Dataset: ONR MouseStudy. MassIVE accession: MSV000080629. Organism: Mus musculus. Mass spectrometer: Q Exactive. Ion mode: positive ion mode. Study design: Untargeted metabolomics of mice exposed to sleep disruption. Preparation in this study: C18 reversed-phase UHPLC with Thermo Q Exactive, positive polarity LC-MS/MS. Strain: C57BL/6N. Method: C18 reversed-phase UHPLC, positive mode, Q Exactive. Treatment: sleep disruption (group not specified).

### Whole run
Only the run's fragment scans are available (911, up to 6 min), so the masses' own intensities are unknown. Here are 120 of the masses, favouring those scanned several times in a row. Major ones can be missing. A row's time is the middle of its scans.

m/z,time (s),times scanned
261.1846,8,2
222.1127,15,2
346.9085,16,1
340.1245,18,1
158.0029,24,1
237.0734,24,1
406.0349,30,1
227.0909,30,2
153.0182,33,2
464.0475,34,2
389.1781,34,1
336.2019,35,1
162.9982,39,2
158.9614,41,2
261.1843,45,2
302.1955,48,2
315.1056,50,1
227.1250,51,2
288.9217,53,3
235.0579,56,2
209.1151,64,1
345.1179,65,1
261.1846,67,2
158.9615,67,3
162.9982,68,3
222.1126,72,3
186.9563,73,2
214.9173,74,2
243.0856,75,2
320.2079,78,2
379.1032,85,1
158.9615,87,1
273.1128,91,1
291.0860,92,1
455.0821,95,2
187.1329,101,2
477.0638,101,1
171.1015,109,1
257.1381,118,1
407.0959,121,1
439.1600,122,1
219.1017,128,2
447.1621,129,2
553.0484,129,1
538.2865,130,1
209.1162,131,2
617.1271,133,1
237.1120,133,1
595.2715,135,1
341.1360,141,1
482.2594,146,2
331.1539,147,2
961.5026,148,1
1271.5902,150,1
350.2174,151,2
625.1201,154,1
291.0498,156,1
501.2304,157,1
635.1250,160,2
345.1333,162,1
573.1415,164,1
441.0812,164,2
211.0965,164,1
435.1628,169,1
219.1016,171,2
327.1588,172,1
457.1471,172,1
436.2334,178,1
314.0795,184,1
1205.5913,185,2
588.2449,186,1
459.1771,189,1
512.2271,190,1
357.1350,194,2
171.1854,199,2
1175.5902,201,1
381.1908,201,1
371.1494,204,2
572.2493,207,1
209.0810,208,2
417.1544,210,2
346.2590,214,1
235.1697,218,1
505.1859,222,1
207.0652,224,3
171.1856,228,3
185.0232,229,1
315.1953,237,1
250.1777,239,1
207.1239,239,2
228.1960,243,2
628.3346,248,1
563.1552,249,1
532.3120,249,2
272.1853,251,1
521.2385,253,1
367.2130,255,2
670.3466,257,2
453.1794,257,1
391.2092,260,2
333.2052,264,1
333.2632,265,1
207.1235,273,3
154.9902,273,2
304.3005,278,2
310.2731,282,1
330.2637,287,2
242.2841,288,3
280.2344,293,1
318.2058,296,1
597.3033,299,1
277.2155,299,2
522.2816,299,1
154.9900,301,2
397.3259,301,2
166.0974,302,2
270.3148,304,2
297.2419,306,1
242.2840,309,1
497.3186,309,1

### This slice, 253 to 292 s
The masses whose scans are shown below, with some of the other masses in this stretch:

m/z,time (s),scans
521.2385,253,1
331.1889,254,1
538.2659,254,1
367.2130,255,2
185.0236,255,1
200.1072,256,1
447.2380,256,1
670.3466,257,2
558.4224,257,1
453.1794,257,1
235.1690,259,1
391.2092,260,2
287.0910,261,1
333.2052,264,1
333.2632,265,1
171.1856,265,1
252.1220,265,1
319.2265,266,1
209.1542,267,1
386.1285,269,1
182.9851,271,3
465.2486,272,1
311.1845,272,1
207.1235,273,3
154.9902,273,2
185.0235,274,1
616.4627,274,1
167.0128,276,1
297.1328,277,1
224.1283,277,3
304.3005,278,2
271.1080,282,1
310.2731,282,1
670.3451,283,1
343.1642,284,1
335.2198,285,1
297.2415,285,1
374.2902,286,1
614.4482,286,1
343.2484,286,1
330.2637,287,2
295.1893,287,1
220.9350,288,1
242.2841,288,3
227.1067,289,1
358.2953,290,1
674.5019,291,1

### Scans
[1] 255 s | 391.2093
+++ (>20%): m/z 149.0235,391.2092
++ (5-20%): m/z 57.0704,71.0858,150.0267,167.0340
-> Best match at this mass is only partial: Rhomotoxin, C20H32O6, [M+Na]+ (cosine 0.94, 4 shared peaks). By mass alone: 71.0858 C5H11+, 57.0704 C4H9+.

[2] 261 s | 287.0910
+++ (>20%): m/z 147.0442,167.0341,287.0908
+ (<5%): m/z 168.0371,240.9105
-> [M+H]+ of C16H14O5, probably Sakuranetin, COc1cc(O)c2c(c1)OC(c1ccc(O)cc1)CC2=O. Estimated probability 0.74. Likely class: Flavonoids.
Annotated peaks: 147.0442: C9H7O2+; 167.0341: C8H7O4+; 287.0908: C16H15O5+ (precursor)
Ranked candidates for C16H14O5 [M+H]+: Sakuranetin, COc1cc(O)c2c(c1)OC(c1ccc(O)cc1)CC2=O, p=0.74; none of these, p=0.26

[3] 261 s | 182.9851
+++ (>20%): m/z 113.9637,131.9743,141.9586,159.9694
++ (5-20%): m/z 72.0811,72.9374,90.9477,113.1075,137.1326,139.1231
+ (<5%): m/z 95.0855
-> Reads as inorganic or metal-containing ion. Estimated probability 0.80.

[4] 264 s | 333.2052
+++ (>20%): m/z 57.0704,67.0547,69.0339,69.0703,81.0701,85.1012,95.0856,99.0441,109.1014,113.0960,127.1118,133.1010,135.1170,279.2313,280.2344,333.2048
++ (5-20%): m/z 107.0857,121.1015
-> The ion is C20H29O4+. This scan alone may not settle the call. Estimated probability 0.91.
Annotated peaks: 57.0704: C4H9+; 67.0547: C5H7+; 69.0339: C4H5O+; 69.0703: C5H9+; 81.0701: C6H9+; 85.1012: C6H13+; 95.0856: C7H11+; 99.0441: C5H7O2+; 107.0857: C8H11+; 109.1014: C8H13+; 113.0960: C7H13O+; 121.1015: C9H13+; 127.1118: C8H15O+; 133.1010: C10H13+; 135.1170: C10H15+; 333.2048: C20H29O4+ (precursor)

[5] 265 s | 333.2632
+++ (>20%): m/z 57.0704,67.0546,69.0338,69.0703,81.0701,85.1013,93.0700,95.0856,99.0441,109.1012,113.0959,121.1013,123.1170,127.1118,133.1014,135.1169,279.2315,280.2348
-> Likely formula C18H36O5 ([M+H]+, ion C18H37O5+). Estimated probability 0.96. Likely class: Fatty Acyls.
Annotated peaks: 57.0704: C4H9+; 67.0546: C5H7+; 69.0338: C4H5O+; 69.0703: C5H9+; 81.0701: C6H9+; 85.1013: C6H13+; 93.0700: C7H9+; 95.0856: C7H11+; 99.0441: C5H7O2+; 109.1012: C8H13+; 113.0959: C7H13O+; 121.1013: C9H13+; 123.1170: C9H15+; 127.1118: C8H15O+; 133.1014: C10H13+; 135.1169: C10H15+; 279.2315: C18H31O2+ (loss of 3 H2O)
Ranked candidates for C18H36O5 [M+H]+: 9,11,12-trihydroxyoctadecanoic acid, CCCCCCC(O)C(O)CC(O)CCCCCCCC(=O)O, p=0.09; 10,11,12-trihydroxyoctadecanoic acid, CCCCCCC(O)C(O)C(O)CCCCCCCCC(=O)O, p=0.06; 9,10,12-trihydroxyoctadecanoic acid, CCCCCCC(O)CC(O)C(O)CCCCCCCC(=O)O, p=0.05; none of these, p=0.80

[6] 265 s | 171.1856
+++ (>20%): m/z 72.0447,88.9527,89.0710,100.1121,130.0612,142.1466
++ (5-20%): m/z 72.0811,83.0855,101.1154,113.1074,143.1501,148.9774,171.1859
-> Likely formula C10H22N2 ([M+H]+, ion C10H23N2+). Estimated probability 0.87.
Annotated peaks: 72.0811: C4H10N+ (loss of C6H13N); 83.0855: C6H11+ (loss of C4H12N2); 100.1121: C6H14N+ (loss of C4H9N); 113.1074: C6H13N2+ (loss of C4H10); 171.1859: C10H23N2+ (precursor)
Ranked candidates for C10H22N2 [M+H]+: N,N,N',N'-tetraethylethene-1,2-diamine, CCN(C=CN(CC)CC)CC, p=0.17; none of these, p=0.83

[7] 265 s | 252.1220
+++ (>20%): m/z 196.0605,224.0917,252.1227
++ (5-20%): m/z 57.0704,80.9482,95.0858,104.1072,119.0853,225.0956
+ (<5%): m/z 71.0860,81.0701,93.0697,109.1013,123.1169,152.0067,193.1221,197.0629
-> [M+H]+ of C13H17NO4, probably CCOC(=O)c1cc(C(=O)OCC)c(C)nc1C. Estimated probability 0.73.
Annotated peaks: 57.0704: C4H9+; 71.0860: C5H11+; 81.0701: C6H9+; 93.0697: C7H9+; 95.0858: C7H11+; 104.1072: C5H14NO+; 109.1013: C8H13+; 119.0853: C9H11+; 123.1169: C9H15+; 193.1221: C12H17O2+ (loss of CHNO2); 196.0605: C9H10NO4+ (loss of C4H8); 224.0917: C11H14NO4+ (loss of C2H4); 252.1227: C13H18NO4+ (precursor)
Ranked candidates for C13H17NO4 [M+H]+: CCOC(=O)c1cc(C(=O)OCC)c(C)nc1C, p=0.73; none of these, p=0.27

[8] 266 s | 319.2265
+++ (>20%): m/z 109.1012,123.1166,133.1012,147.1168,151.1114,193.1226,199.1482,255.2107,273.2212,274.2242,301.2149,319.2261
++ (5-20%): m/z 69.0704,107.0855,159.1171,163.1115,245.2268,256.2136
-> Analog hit: 7-hydroxy-1,4a-dimethyl-9-oxo-7-propan-2-yl-2,3,4,4b,5,6,10,10a-octahydrophenanthrene-1-carboxylic acid | CC(C)C1(O)C=C2C(=O)CC3C(C)(C(=O)O)CCCC3(C)C2CC1 | [M+H-H2O]+ | delta +2.0157 | +H2. That gives C20H31O3+. Treat the relationship as a lead only.
Annotated peaks: 107.0855: C8H11+; 109.1012: C8H13+; 123.1166: C9H15+; 133.1012: C10H13+; 147.1168: C11H15+; 151.1114: C10H15O+; 159.1171: C12H15+; 163.1115: C11H15O+; 199.1482: C15H19+; 245.2268: C18H29+ (loss of C2H2O3); 255.2107: C19H27+ (loss of CH2O2 + H2O); 273.2212: C19H29O+ (loss of CH2O2); 301.2149: C20H29O2+ (loss of H2O); 319.2261: C20H31O3+ (precursor)

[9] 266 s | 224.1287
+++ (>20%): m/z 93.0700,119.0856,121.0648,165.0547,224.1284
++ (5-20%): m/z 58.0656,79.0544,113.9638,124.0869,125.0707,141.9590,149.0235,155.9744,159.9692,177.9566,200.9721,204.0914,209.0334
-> Tentative composition C12H18NO3+.

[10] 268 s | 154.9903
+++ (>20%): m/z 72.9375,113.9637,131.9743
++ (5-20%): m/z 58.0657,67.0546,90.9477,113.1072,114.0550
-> Reads as inorganic or metal-containing ion. Estimated probability 0.80.

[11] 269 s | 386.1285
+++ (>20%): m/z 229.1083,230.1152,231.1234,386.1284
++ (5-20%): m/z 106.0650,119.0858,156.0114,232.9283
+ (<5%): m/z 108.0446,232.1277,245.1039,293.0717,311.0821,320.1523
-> Likely formula C18H19N5O3S ([M+H]+, ion C18H20N5O3S+). Estimated probability 0.99. Likely class: Benzene and substituted derivatives.
Annotated peaks: 106.0650: C7H8N+; 108.0446: C6H6NO+; 119.0858: C9H11+; 156.0114: C6H6NO2S+; 229.1083: C12H13N4O+; 230.1152: C12H14N4O+•; 231.1234: C12H15N4O+; 245.1039: C12H13N4O2+; 293.0717: C12H13N4O3S+ (loss of C6H7N); 320.1523: C18H18N5O+ (loss of H2O2S); 386.1284: C18H20N5O3S+ (precursor)
Ranked candidates for C18H19N5O3S [M+H]+: Nc1ccc(S(=O)(=O)Nc2nc3ccccc3nc2N2CCOCC2)cc1, p=0.11; none of these, p=0.89

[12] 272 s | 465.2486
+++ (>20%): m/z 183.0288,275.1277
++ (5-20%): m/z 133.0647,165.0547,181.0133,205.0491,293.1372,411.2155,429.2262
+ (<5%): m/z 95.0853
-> Tentative composition C25H37O8+. This scan alone may not settle the call. Estimated probability 0.52.
Annotated peaks: 95.0853: C7H11+; 133.0647: C9H9O+; 165.0547: C9H9O3+; 181.0133: C8H5O5+; 183.0288: C8H7O5+; 205.0491: C11H9O4+; 275.1277: C16H19O4+; 293.1372: C16H21O5+; 411.2155: C25H31O5+ (loss of 3 H2O); 429.2262: C25H33O6+ (loss of 2 H2O)

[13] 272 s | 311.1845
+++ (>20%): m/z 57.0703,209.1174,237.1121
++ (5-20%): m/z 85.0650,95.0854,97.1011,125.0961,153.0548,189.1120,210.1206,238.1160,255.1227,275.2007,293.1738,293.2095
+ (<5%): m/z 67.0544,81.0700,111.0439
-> Likely formula C17H26O5 ([M+H]+, ion C17H27O5+). Estimated probability 0.85.
Annotated peaks: 57.0703: C4H9+; 67.0544: C5H7+; 81.0700: C6H9+; 85.0650: C5H9O+; 95.0854: C7H11+; 97.1011: C7H13+; 111.0439: C6H7O2+; 125.0961: C8H13O+; 153.0548: C8H9O3+; 189.1120: C9H17O4+; 209.1174: C12H17O3+; 237.1121: C13H17O4+ (loss of C4H10O); 255.1227: C13H19O5+ (loss of C4H8); 293.1738: C17H25O4+ (loss of H2O)

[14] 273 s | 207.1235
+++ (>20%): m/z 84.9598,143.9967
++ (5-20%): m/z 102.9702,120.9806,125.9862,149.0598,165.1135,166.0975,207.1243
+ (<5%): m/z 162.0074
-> Tentative composition C10H15N4O+. The call may need more than this one scan. Much of the strong signal is not assigned to this ion.

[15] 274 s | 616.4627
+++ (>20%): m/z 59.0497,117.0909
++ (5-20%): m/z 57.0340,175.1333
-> [M+NH4]+ of C30H62O11, probably PPG (10), CC(O)COC(C)COC(C)COC(C)COC(C)COC(C)COC(C)COC(C)COC(C)COC(C)CO. Estimated probability 0.81. Likely class: Organooxygen compounds.
Annotated peaks: 57.0340: C3H5O+; 59.0497: C3H7O+; 117.0909: C6H13O2+; 175.1333: C9H19O3+
Ranked candidates for C30H62O11 [M+NH4]+: PPG (10), CC(O)COC(C)COC(C)COC(C)COC(C)COC(C)COC(C)COC(C)COC(C)COC(C)CO, p=0.81; CC(O)COC(C)COC(C)COC(C)COC(C)COCC(C)OCC(C)OCC(C)OCC(C)OCC(C)O, p=0.06; none of these, p=0.13

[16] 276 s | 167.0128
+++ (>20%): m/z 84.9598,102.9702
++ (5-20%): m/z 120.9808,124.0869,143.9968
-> Likely calcium adduct ion: CaC5H7N2O2+. Estimated probability 0.89.

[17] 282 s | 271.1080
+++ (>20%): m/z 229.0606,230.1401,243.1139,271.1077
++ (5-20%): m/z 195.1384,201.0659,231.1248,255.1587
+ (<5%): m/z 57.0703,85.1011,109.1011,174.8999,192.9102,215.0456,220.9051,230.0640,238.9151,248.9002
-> Losses from the precursor: CO to 243.1139, C3H6 to 229.0606. By mass alone: 109.1011 C8H13+, 85.1011 C6H13+, 57.0703 C4H9+.

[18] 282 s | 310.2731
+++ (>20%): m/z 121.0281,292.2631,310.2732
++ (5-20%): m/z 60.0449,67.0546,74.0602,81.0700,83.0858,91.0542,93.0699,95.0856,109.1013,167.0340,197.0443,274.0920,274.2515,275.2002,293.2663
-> The ion is C19H36NO2+. Estimated probability 0.99.
Annotated peaks: 60.0449: C2H6NO+; 67.0546: C5H7+; 74.0602: C3H8NO+; 81.0700: C6H9+; 83.0858: C6H11+; 91.0542: C7H7+; 93.0699: C7H9+; 95.0856: C7H11+; 109.1013: C8H13+; 274.2515: C19H32N+ (loss of 2 H2O); 292.2631: C19H34NO+ (loss of H2O); 310.2732: C19H36NO2+ (precursor)

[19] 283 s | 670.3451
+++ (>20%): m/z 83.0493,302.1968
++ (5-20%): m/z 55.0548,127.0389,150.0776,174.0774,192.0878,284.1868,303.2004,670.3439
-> By mass alone: 83.0493 C5H7O+, 55.0548 C4H7+.

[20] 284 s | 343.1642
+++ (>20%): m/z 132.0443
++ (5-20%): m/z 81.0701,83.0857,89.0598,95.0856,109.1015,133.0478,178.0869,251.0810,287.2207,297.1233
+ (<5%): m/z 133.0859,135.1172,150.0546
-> [M+H]+ of C19H22N2O4; a weak lead is CCOC(=O)Nc1ccccc1Cc1ccccc1NC(=O)OCC or something close to it. Estimated probability 0.52. Likely class: Benzene and substituted derivatives.
Annotated peaks: 81.0701: C6H9+; 83.0857: C6H11+; 95.0856: C7H11+; 109.1015: C8H13+; 132.0443: C8H6NO+; 135.1172: C10H15+; 150.0546: C8H8NO2+; 178.0869: C10H12NO2+; 297.1233: C17H17N2O3+ (loss of C2H6O)
Ranked candidates for C19H22N2O4 [M+H]+: CCOC(=O)Nc1ccccc1Cc1ccccc1NC(=O)OCC, p=0.31; CCOC(=O)Nc1ccc(Cc2ccc(NC(=O)OCC)cc2)cc1, p=0.26; CCOC(=O)Nc1ccc(Cc2ccccc2NC(=O)OCC)cc1, p=0.06; none of these, p=0.37

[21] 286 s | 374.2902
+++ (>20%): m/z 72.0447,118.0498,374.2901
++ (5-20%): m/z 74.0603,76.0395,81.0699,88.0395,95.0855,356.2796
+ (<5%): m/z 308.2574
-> Likely formula C20H39NO5 ([M+H]+, ion C20H40NO5+). Estimated probability 0.89.
Annotated peaks: 72.0447: C3H6NO+; 74.0603: C3H8NO+; 76.0395: C2H6NO2+; 81.0699: C6H9+; 88.0395: C3H6NO2+; 95.0855: C7H11+; 118.0498: C4H8NO3+; 308.2574: C19H34NO2+; 356.2796: C20H38NO4+ (loss of H2O); 374.2901: C20H40NO5+ (precursor)

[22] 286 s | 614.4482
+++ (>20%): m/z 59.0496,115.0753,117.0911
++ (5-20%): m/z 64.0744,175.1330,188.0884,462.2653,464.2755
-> Likely formula C30H60O11 ([M+NH4]+, ion C30H64NO11+). Estimated probability 0.94. Likely class: Organooxygen compounds.
Annotated peaks: 59.0496: C3H7O+; 115.0753: C6H11O2+; 117.0911: C6H13O2+; 175.1330: C9H19O3+
Ranked candidates for C30H60O11 [M+NH4]+: CC(O)COC(C)COC(C)COC(C)COC(C)COC(C)COC(C)COC(C)COC(C)COCC1CO1 (in silico), p=0.16; CC(CO)OCC(C)OCC(C)OCC(C)OCC(C)OCC(C)OCC(C)OCC(C)OCC(C)OCC1CO1 (in silico), p=0.06; none of these, p=0.78

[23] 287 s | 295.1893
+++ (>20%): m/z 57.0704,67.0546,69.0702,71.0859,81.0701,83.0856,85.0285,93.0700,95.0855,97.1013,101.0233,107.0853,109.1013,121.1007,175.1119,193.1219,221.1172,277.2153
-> The ion is C17H27O4+. Estimated probability 1.00.
Annotated peaks: 57.0704: C4H9+; 67.0546: C5H7+; 69.0702: C5H9+; 71.0859: C5H11+; 81.0701: C6H9+; 83.0856: C6H11+; 85.0285: C4H5O2+; 93.0700: C7H9+; 95.0855: C7H11+; 97.1013: C7H13+; 101.0233: C4H5O3+; 107.0853: C8H11+; 109.1013: C8H13+; 121.1007: C9H13+; 175.1119: C12H15O+; 193.1219: C12H17O2+; 221.1172: C13H17O3+ (loss of C4H10O)

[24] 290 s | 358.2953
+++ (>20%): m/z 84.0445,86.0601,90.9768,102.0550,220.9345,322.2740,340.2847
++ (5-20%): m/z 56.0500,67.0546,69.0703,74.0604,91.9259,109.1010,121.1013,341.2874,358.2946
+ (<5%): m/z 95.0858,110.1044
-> The ion is C20H40NO4+. Estimated probability 1.00.
Annotated peaks: 56.0500: C3H6N+; 67.0546: C5H7+; 69.0703: C5H9+; 74.0604: C3H8NO+; 84.0445: C4H6NO+; 86.0601: C4H8NO+; 95.0858: C7H11+; 102.0550: C4H8NO2+; 109.1010: C8H13+; 121.1013: C9H13+; 322.2740: C20H36NO2+ (loss of 2 H2O); 340.2847: C20H38NO3+ (loss of H2O); 358.2946: C20H40NO4+ (precursor)

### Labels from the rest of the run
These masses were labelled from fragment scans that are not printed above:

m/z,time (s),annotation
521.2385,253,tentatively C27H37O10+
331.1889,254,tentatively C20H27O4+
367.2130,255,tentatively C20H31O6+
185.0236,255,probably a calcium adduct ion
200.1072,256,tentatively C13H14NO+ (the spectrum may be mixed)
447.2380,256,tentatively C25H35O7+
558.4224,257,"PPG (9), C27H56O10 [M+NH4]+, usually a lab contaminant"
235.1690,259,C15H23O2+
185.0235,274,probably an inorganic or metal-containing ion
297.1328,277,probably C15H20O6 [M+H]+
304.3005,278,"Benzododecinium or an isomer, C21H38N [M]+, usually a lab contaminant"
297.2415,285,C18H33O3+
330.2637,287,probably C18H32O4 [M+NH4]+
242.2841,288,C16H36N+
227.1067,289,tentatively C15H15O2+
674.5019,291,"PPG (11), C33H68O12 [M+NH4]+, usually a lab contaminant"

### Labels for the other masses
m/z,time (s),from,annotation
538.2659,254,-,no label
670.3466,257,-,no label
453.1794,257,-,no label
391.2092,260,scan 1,no label
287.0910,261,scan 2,"likely Sakuranetin, C16H14O5 [M+H]+"
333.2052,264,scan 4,probably C20H29O4+
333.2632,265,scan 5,probably C18H36O5 [M+H]+
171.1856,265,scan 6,probably C10H22N2 [M+H]+
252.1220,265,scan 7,"likely CCOC(=O)c1cc(C(=O)OCC)c(C)nc1C, C13H17NO4 [M+H]+"
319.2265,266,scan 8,C20H31O3+
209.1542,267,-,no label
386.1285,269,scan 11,probably C18H19N5O3S [M+H]+
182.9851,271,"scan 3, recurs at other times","probably an inorganic or metal-containing ion (perhaps background, or a peak's tail)"
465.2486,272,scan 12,tentatively C25H37O8+
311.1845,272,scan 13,probably C17H26O5 [M+H]+
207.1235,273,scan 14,tentatively C10H15N4O+ (the spectrum may be mixed)
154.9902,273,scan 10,probably an inorganic or metal-containing ion
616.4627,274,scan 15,"likely PPG (10), C30H62O11 [M+NH4]+, usually a lab contaminant"
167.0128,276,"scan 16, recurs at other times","probably a calcium adduct ion (perhaps background, or a peak's tail)"
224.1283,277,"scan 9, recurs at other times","tentatively C12H18NO3+ (perhaps background, or a peak's tail)"
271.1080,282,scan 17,no label
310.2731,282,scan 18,C19H36NO2+
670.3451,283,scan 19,no label
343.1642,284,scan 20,"tentatively CCOC(=O)Nc1ccccc1Cc1ccccc1NC(=O)OCC or an isomer, C19H22N2O4 [M+H]+, usually a lab contaminant"
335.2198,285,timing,probably [M+Na]+ of the molecule that gives 330.2637 (C18H32O4)
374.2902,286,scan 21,probably C20H39NO5 [M+H]+
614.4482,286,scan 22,probably C30H60O11 [M+NH4]+
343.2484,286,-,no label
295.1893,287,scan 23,C17H27O4+
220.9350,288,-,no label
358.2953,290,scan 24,C20H40NO4+

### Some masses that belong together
- At 287 s, 2 masses probably come from one molecule, C18H32O4: 330.2637 [M+NH4]+ and 335.2198 [M+Na]+.